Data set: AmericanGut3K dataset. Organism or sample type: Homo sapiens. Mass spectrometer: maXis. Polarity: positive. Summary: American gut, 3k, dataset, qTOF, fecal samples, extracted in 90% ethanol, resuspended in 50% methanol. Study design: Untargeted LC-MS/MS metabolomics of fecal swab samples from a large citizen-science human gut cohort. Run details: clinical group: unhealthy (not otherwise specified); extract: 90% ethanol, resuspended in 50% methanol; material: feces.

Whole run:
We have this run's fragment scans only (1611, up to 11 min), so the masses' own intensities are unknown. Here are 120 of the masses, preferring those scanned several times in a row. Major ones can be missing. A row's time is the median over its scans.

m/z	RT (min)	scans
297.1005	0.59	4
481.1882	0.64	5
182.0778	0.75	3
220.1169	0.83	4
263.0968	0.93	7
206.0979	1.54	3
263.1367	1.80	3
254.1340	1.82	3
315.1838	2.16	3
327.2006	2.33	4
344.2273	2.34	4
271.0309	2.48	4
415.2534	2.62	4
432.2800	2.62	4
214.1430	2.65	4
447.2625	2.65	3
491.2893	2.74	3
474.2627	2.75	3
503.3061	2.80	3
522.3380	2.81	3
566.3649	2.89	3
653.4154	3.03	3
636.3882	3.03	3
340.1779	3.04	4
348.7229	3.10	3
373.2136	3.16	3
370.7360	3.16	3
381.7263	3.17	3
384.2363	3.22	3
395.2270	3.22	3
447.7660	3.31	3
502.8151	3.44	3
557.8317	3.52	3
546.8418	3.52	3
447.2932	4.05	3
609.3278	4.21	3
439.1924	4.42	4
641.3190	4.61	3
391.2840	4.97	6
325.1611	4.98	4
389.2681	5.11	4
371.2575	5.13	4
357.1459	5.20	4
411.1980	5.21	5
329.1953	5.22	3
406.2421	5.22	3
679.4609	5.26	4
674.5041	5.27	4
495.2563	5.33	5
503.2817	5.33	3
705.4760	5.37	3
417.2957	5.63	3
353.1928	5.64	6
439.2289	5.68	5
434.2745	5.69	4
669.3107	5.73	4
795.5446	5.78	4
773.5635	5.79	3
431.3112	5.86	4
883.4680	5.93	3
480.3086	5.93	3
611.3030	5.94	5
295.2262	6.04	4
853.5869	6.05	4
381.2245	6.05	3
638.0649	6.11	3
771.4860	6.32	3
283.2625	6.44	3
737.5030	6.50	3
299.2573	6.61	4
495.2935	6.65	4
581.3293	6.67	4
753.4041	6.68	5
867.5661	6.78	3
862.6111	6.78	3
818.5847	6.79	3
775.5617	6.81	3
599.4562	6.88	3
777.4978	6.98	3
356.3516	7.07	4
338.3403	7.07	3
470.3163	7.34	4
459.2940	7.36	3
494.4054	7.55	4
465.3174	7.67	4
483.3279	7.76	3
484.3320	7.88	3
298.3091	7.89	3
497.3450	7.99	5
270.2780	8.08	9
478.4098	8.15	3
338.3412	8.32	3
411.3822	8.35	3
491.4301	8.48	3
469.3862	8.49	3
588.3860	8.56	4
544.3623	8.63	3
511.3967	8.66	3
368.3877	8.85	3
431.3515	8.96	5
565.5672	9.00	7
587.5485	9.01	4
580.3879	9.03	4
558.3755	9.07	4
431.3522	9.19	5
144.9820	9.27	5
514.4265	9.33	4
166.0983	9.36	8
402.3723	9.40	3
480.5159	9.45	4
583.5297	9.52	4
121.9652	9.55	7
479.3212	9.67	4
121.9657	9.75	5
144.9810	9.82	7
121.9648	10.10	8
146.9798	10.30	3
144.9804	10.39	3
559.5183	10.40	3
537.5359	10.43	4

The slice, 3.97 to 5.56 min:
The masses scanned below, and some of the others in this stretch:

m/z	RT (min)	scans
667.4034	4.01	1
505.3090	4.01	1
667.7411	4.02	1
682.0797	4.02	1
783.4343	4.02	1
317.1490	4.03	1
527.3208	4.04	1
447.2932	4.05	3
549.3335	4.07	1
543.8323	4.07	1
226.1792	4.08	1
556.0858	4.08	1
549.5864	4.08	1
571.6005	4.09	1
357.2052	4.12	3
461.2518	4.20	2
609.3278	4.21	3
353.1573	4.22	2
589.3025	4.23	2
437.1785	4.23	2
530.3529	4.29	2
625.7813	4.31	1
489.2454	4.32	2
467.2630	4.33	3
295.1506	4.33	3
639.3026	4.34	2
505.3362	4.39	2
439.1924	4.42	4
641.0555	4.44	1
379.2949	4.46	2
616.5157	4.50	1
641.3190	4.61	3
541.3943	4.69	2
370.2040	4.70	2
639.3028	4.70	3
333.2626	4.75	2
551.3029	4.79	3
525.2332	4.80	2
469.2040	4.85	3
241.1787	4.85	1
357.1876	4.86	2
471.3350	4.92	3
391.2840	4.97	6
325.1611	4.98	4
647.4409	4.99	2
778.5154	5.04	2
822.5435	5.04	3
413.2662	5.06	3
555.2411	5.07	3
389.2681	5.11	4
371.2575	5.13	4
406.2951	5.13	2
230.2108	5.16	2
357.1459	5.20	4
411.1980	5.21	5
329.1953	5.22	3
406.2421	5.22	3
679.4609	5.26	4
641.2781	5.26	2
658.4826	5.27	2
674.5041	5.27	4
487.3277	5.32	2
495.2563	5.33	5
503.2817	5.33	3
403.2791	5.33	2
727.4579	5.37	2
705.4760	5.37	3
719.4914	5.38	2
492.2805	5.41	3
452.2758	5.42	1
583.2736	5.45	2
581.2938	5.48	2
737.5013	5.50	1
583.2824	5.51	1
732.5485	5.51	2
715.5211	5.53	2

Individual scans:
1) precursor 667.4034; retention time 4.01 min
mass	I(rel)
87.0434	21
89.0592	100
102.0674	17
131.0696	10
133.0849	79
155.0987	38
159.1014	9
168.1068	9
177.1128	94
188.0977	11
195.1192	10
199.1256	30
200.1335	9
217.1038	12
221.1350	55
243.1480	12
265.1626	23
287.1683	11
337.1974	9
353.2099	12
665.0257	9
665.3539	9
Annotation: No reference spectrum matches. No confident formula. Low-mass fragments fit 89.0592 C4H9O2+, 87.0434 C4H7O2+.

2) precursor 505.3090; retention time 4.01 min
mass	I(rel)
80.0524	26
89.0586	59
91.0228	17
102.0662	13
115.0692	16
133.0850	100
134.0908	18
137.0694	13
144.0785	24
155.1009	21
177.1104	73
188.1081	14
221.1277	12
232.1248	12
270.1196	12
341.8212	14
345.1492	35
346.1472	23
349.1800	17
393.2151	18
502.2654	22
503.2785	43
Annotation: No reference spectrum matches. No confident formula. Low-mass fragments fit 89.0586 C4H9O2+.

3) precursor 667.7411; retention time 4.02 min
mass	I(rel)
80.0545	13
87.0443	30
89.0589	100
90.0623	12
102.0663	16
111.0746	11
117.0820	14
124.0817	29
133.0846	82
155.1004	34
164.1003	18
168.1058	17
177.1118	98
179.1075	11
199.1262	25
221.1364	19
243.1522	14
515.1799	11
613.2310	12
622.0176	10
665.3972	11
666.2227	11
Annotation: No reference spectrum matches. No confident formula. Low-mass fragments fit 89.0589 C4H9O2+, 87.0443 C4H7O2+.

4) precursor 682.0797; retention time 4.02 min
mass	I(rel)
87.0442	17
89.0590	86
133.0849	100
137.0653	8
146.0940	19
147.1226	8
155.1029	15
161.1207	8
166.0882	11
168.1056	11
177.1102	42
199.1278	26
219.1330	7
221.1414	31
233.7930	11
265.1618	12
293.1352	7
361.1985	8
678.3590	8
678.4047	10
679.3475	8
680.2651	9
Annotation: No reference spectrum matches. No confident formula. Low-mass fragments fit 89.0590 C4H9O2+, 87.0442 C4H7O2+.

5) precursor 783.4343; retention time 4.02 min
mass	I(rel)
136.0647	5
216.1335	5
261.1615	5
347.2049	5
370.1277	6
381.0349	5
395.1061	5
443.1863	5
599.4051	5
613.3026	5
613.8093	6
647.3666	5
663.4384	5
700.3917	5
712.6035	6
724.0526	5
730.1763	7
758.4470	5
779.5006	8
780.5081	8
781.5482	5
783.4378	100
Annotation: Ion formula C35H68NaO17+; adduct and structure open. This ion alone may not settle the call.

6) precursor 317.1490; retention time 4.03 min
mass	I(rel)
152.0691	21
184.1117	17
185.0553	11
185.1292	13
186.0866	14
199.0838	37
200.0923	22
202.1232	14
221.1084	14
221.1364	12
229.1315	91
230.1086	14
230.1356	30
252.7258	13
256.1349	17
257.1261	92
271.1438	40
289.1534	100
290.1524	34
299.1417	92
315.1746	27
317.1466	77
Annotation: C17H21N2O4+; most likely C17H20N2O4 as [M+H]+. No structure assigned.

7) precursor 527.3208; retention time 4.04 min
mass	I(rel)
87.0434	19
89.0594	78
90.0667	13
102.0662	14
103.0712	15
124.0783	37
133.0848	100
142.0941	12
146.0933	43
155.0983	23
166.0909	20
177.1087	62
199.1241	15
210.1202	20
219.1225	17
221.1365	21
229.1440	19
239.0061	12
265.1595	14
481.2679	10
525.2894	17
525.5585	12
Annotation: Ion formula probably C28H47O9+. This scan alone may not settle the call.
Annotated peaks: 265.1595 C19H21O+; 229.1440 C12H21O4+; 221.1365 C10H21O5+; 219.1225 C10H19O5+; 133.0848 C6H13O3+; 89.0594 C4H9O2+; 87.0434 C4H7O2+

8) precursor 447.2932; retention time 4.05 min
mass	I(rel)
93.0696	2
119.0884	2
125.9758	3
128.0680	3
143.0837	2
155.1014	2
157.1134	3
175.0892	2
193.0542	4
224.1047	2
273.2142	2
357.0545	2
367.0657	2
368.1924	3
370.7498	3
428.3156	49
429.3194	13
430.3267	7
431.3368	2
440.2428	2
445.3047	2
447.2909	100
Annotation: Ion formula probably C21H44NaO8+. This ion alone may not settle the call.

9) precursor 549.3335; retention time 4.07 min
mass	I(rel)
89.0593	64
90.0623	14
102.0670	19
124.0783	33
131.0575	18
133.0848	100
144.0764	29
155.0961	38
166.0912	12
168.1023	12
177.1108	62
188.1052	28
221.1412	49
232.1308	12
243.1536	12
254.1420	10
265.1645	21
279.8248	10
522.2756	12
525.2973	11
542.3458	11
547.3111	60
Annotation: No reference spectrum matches. No confident formula. Low-mass fragments fit 89.0593 C4H9O2+.

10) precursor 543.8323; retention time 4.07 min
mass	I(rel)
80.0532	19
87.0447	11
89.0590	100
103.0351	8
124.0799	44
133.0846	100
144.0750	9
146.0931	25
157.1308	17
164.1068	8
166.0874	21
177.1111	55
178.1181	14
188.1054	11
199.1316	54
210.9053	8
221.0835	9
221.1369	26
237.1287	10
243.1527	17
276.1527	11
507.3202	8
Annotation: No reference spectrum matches. No confident formula. Low-mass fragments fit 89.0590 C4H9O2+, 87.0447 C4H7O2+.

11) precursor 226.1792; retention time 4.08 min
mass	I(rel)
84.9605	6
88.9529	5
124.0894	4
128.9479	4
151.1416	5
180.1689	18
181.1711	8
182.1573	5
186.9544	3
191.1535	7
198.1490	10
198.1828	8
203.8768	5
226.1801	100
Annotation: Ion formula C13H24NO2+; adduct and structure open. This scan alone may not settle the call.

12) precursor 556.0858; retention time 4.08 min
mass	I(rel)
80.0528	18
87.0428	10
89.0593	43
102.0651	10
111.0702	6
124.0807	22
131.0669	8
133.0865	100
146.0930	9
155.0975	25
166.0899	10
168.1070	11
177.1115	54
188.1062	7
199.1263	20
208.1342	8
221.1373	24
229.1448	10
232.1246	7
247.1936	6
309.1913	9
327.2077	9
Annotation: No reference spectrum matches. No confident formula. Low-mass fragments fit 133.0865 C6H13O3+, 102.0651 C3H8N3O+, 89.0593 C4H9O2+, 87.0428 C4H7O2+.

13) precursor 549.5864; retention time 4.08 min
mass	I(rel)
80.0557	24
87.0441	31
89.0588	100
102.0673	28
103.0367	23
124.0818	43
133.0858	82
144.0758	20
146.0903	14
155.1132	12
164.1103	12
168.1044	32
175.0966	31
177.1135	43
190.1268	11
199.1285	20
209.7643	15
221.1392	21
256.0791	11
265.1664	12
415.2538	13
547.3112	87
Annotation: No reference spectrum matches. No confident formula. Low-mass fragments fit 144.0758 C5H10N3O2+, 89.0588 C4H9O2+, 87.0441 C4H7O2+.

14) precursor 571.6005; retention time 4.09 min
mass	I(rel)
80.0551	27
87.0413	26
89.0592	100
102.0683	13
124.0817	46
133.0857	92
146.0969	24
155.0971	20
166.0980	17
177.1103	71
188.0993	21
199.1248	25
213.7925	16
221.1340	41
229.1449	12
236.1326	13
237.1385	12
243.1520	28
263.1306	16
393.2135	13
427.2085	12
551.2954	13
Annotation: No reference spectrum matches. No confident formula. Low-mass fragments fit 146.0969 C10H12N+, 89.0592 C4H9O2+.

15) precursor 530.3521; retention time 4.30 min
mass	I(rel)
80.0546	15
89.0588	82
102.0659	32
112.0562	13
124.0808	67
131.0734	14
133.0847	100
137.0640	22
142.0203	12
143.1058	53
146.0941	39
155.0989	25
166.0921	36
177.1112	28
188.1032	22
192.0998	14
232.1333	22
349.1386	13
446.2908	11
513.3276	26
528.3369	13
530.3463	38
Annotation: Ion formula C24H52NO11+; adduct and structure open.
Annotated peaks: 530.3463 C24H52NO11+ (precursor); 513.3276 C24H49O11+ (loss of NH3); 232.1333 C14H18NO2+; 143.1058 C8H15O2+; 133.0847 C6H13O3+; 89.0588 C4H9O2+

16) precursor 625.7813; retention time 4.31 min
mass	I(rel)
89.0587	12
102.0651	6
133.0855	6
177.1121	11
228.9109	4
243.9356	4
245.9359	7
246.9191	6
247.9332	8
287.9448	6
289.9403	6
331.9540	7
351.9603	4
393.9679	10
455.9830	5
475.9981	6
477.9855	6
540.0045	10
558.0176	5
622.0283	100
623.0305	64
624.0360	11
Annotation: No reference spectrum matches. No confident formula. Low-mass fragments fit 102.0651 C3H8N3O+, 89.0587 C4H9O2+.

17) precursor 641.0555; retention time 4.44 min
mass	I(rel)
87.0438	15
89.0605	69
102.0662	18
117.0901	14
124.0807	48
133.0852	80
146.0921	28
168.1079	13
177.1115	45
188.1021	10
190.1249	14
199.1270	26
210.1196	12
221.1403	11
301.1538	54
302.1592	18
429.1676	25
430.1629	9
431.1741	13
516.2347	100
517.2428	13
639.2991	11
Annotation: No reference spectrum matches. No confident formula. Low-mass fragments fit 89.0605 C4H9O2+, 87.0438 C4H7O2+.

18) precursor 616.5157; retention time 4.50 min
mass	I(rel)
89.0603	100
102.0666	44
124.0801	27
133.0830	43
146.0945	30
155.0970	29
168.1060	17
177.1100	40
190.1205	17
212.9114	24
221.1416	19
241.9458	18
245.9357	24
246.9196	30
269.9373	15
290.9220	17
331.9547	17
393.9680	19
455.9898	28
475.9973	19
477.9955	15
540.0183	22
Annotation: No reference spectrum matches. No confident formula. Low-mass fragments fit 89.0603 C4H9O2+.

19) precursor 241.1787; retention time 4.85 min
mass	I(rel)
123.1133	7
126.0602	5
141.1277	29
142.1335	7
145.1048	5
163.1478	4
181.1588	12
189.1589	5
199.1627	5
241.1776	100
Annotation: Ion formula C14H25O3+; adduct and structure open.
Annotated peaks: 241.1776 C14H25O3+ (precursor); 181.1588 C12H21O+ (loss of C2H4O2); 163.1478 C12H19+ (loss of C2H6O3); 141.1277 C9H17O+

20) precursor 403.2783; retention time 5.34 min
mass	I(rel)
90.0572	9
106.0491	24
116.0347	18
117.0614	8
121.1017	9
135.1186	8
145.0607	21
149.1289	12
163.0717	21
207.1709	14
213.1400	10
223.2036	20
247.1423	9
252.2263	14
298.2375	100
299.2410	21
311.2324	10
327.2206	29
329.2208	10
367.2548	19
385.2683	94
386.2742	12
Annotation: C20H39N2O6+; most likely C20H38N2O6 as [M+H]+. No structure assigned. Likely class: Carboxylic acids and derivatives. This scan alone may not settle the call.
Annotated peaks: 385.2683 C20H37N2O5+ (loss of H2O); 311.2324 C17H31N2O3+ (loss of C3H8O3); 298.2375 C17H32NO3+; 207.1709 C9H23N2O3+; 163.0717 C5H11N2O4+; 149.1289 C6H17N2O2+; 145.0607 C5H9N2O3+; 121.1017 C9H13+; 116.0347 C4H6NO3+; 106.0491 C3H8NO3+
Chance of each structure for C20H38N2O6 [M+H]+: CCCCCCCCCCCCC(O)CC(=O)NCC(=O)NC(CO)C(=O)O (in silico) 0.08; CC(C)CCCCCCCCCC(O)CC(=O)NCC(=O)NC(CO)C(=O)O (in silico) 0.04; none of these 0.88

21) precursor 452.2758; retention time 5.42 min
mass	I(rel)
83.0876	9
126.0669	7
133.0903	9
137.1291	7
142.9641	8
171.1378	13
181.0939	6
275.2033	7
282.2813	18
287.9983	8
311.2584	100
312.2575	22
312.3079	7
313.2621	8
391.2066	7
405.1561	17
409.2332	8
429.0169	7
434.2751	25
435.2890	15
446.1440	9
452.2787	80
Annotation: Ion formula probably C21H43NO7P+. Likely class: Glycerophospholipids.
Annotated peaks: 452.2787 C21H43NO7P+ (precursor); 409.2332 C19H38O7P+ (loss of C2H5N); 311.2584 C19H35O3+; 171.1378 C10H19O2+

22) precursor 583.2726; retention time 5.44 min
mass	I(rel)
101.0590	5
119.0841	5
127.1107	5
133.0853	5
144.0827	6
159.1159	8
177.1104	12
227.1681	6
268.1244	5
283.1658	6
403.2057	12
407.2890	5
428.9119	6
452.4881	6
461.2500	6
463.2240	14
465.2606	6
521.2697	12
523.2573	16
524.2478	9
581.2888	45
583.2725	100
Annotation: Ion formula probably C27H44NaO12+. This scan alone may not settle the call.

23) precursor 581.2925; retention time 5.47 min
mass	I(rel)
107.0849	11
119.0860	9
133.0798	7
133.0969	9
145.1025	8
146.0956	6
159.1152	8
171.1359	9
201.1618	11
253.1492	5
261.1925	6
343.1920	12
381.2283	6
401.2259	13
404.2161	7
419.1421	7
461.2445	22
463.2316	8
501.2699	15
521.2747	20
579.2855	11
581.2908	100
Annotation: Ion formula probably C28H46NaO11+. This scan alone may not settle the call.

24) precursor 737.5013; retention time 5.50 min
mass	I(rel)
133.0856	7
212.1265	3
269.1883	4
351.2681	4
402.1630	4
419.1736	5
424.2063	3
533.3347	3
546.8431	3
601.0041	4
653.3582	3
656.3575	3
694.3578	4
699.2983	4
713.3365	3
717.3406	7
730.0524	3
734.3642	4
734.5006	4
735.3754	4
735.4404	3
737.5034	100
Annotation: Ion formula probably C36H74NaO13+. This ion alone may not settle the call.

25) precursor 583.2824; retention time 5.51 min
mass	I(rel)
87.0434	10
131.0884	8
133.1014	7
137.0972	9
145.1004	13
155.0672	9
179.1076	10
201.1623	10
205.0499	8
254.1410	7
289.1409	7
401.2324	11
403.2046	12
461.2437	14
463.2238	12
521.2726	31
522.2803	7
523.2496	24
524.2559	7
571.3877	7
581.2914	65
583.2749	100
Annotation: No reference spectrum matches. No confident formula. Low-mass fragments fit 145.1004 C11H13+, 133.1014 C10H13+, 87.0434 C4H7O2+.

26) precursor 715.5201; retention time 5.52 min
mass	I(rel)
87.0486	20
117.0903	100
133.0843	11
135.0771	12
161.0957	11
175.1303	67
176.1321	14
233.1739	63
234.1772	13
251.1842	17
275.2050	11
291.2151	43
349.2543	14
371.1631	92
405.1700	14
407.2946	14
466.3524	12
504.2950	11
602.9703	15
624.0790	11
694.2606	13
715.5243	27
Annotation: Ion formula C36H75O13+; adduct and structure open.

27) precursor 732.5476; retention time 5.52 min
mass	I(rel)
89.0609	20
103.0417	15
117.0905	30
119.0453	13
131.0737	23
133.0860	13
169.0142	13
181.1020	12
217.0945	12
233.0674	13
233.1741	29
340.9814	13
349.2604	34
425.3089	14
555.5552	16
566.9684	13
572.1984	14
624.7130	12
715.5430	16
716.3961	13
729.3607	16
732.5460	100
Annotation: Ion formula probably C36H78NO13+. This scan alone may not settle the call.

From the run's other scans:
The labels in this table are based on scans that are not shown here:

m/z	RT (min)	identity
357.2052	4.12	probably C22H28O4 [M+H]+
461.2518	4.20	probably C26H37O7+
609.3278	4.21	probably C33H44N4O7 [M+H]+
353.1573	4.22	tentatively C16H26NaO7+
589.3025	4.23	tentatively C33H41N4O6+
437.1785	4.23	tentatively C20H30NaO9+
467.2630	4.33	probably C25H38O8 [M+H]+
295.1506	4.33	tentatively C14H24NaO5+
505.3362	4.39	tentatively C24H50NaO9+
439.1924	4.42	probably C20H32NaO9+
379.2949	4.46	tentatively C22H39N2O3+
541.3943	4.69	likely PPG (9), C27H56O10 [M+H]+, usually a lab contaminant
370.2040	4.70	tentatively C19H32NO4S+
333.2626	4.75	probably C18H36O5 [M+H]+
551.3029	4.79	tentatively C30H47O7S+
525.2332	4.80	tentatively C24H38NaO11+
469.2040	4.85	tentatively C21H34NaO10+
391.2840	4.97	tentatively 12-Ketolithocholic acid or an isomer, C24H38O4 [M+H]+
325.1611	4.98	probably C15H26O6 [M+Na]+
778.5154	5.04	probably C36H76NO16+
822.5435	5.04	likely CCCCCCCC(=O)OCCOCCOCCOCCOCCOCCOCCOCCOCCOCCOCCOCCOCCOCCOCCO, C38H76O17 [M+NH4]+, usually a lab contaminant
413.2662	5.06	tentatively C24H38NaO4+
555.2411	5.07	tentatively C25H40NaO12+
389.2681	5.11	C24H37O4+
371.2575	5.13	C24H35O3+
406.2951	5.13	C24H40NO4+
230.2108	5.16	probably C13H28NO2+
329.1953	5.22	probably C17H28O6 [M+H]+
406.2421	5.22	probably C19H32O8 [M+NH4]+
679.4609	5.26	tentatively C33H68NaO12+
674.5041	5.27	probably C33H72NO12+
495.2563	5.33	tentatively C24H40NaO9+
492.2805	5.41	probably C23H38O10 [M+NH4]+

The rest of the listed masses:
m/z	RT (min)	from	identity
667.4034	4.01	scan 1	unknown
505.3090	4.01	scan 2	unknown
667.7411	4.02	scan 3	unknown
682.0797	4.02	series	probably a PEG-type polymer or detergent, one of a series 44.026 Da apart in neutral mass
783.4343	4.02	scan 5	probably C35H68NaO17+
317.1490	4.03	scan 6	probably C17H20N2O4 [M+H]+
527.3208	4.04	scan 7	tentatively C28H47O9+
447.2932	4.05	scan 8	tentatively C21H44NaO8+
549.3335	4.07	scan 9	unknown
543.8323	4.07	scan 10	unknown
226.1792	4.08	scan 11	probably C13H24NO2+
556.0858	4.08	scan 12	unknown
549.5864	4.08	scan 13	unknown
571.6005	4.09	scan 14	unknown
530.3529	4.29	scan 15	C24H52NO11+
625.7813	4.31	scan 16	unknown
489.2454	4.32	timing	probably [M+Na]+ of the molecule that gives 467.2630 (C25H38O8)
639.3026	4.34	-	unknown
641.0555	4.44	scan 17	unknown
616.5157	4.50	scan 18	unknown
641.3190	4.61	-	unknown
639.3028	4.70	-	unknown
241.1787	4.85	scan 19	C14H25O3+
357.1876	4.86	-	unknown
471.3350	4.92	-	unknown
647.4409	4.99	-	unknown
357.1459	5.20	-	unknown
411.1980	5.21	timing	probably [M+Na]+ of the molecule that gives 406.2421 (C19H32O8)
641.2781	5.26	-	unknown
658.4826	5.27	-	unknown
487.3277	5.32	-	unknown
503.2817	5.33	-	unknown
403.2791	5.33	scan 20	probably C20H38N2O6 [M+H]+
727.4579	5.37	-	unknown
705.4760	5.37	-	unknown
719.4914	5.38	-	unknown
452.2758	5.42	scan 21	tentatively C21H43NO7P+
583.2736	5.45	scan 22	tentatively C27H44NaO12+
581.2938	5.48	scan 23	tentatively C28H46NaO11+
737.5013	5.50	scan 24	tentatively C36H74NaO13+
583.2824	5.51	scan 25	unknown
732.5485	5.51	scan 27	tentatively C36H78NO13+
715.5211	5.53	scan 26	probably C36H75O13+

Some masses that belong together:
- At 4.33 min, 2 masses probably come from one molecule, C25H38O8: 467.2630 [M+H]+ and 489.2454 [M+Na]+.
- At 5.22 min, 2 masses probably come from one molecule, C19H32O8: 406.2421 [M+NH4]+ and 411.1980 [M+Na]+.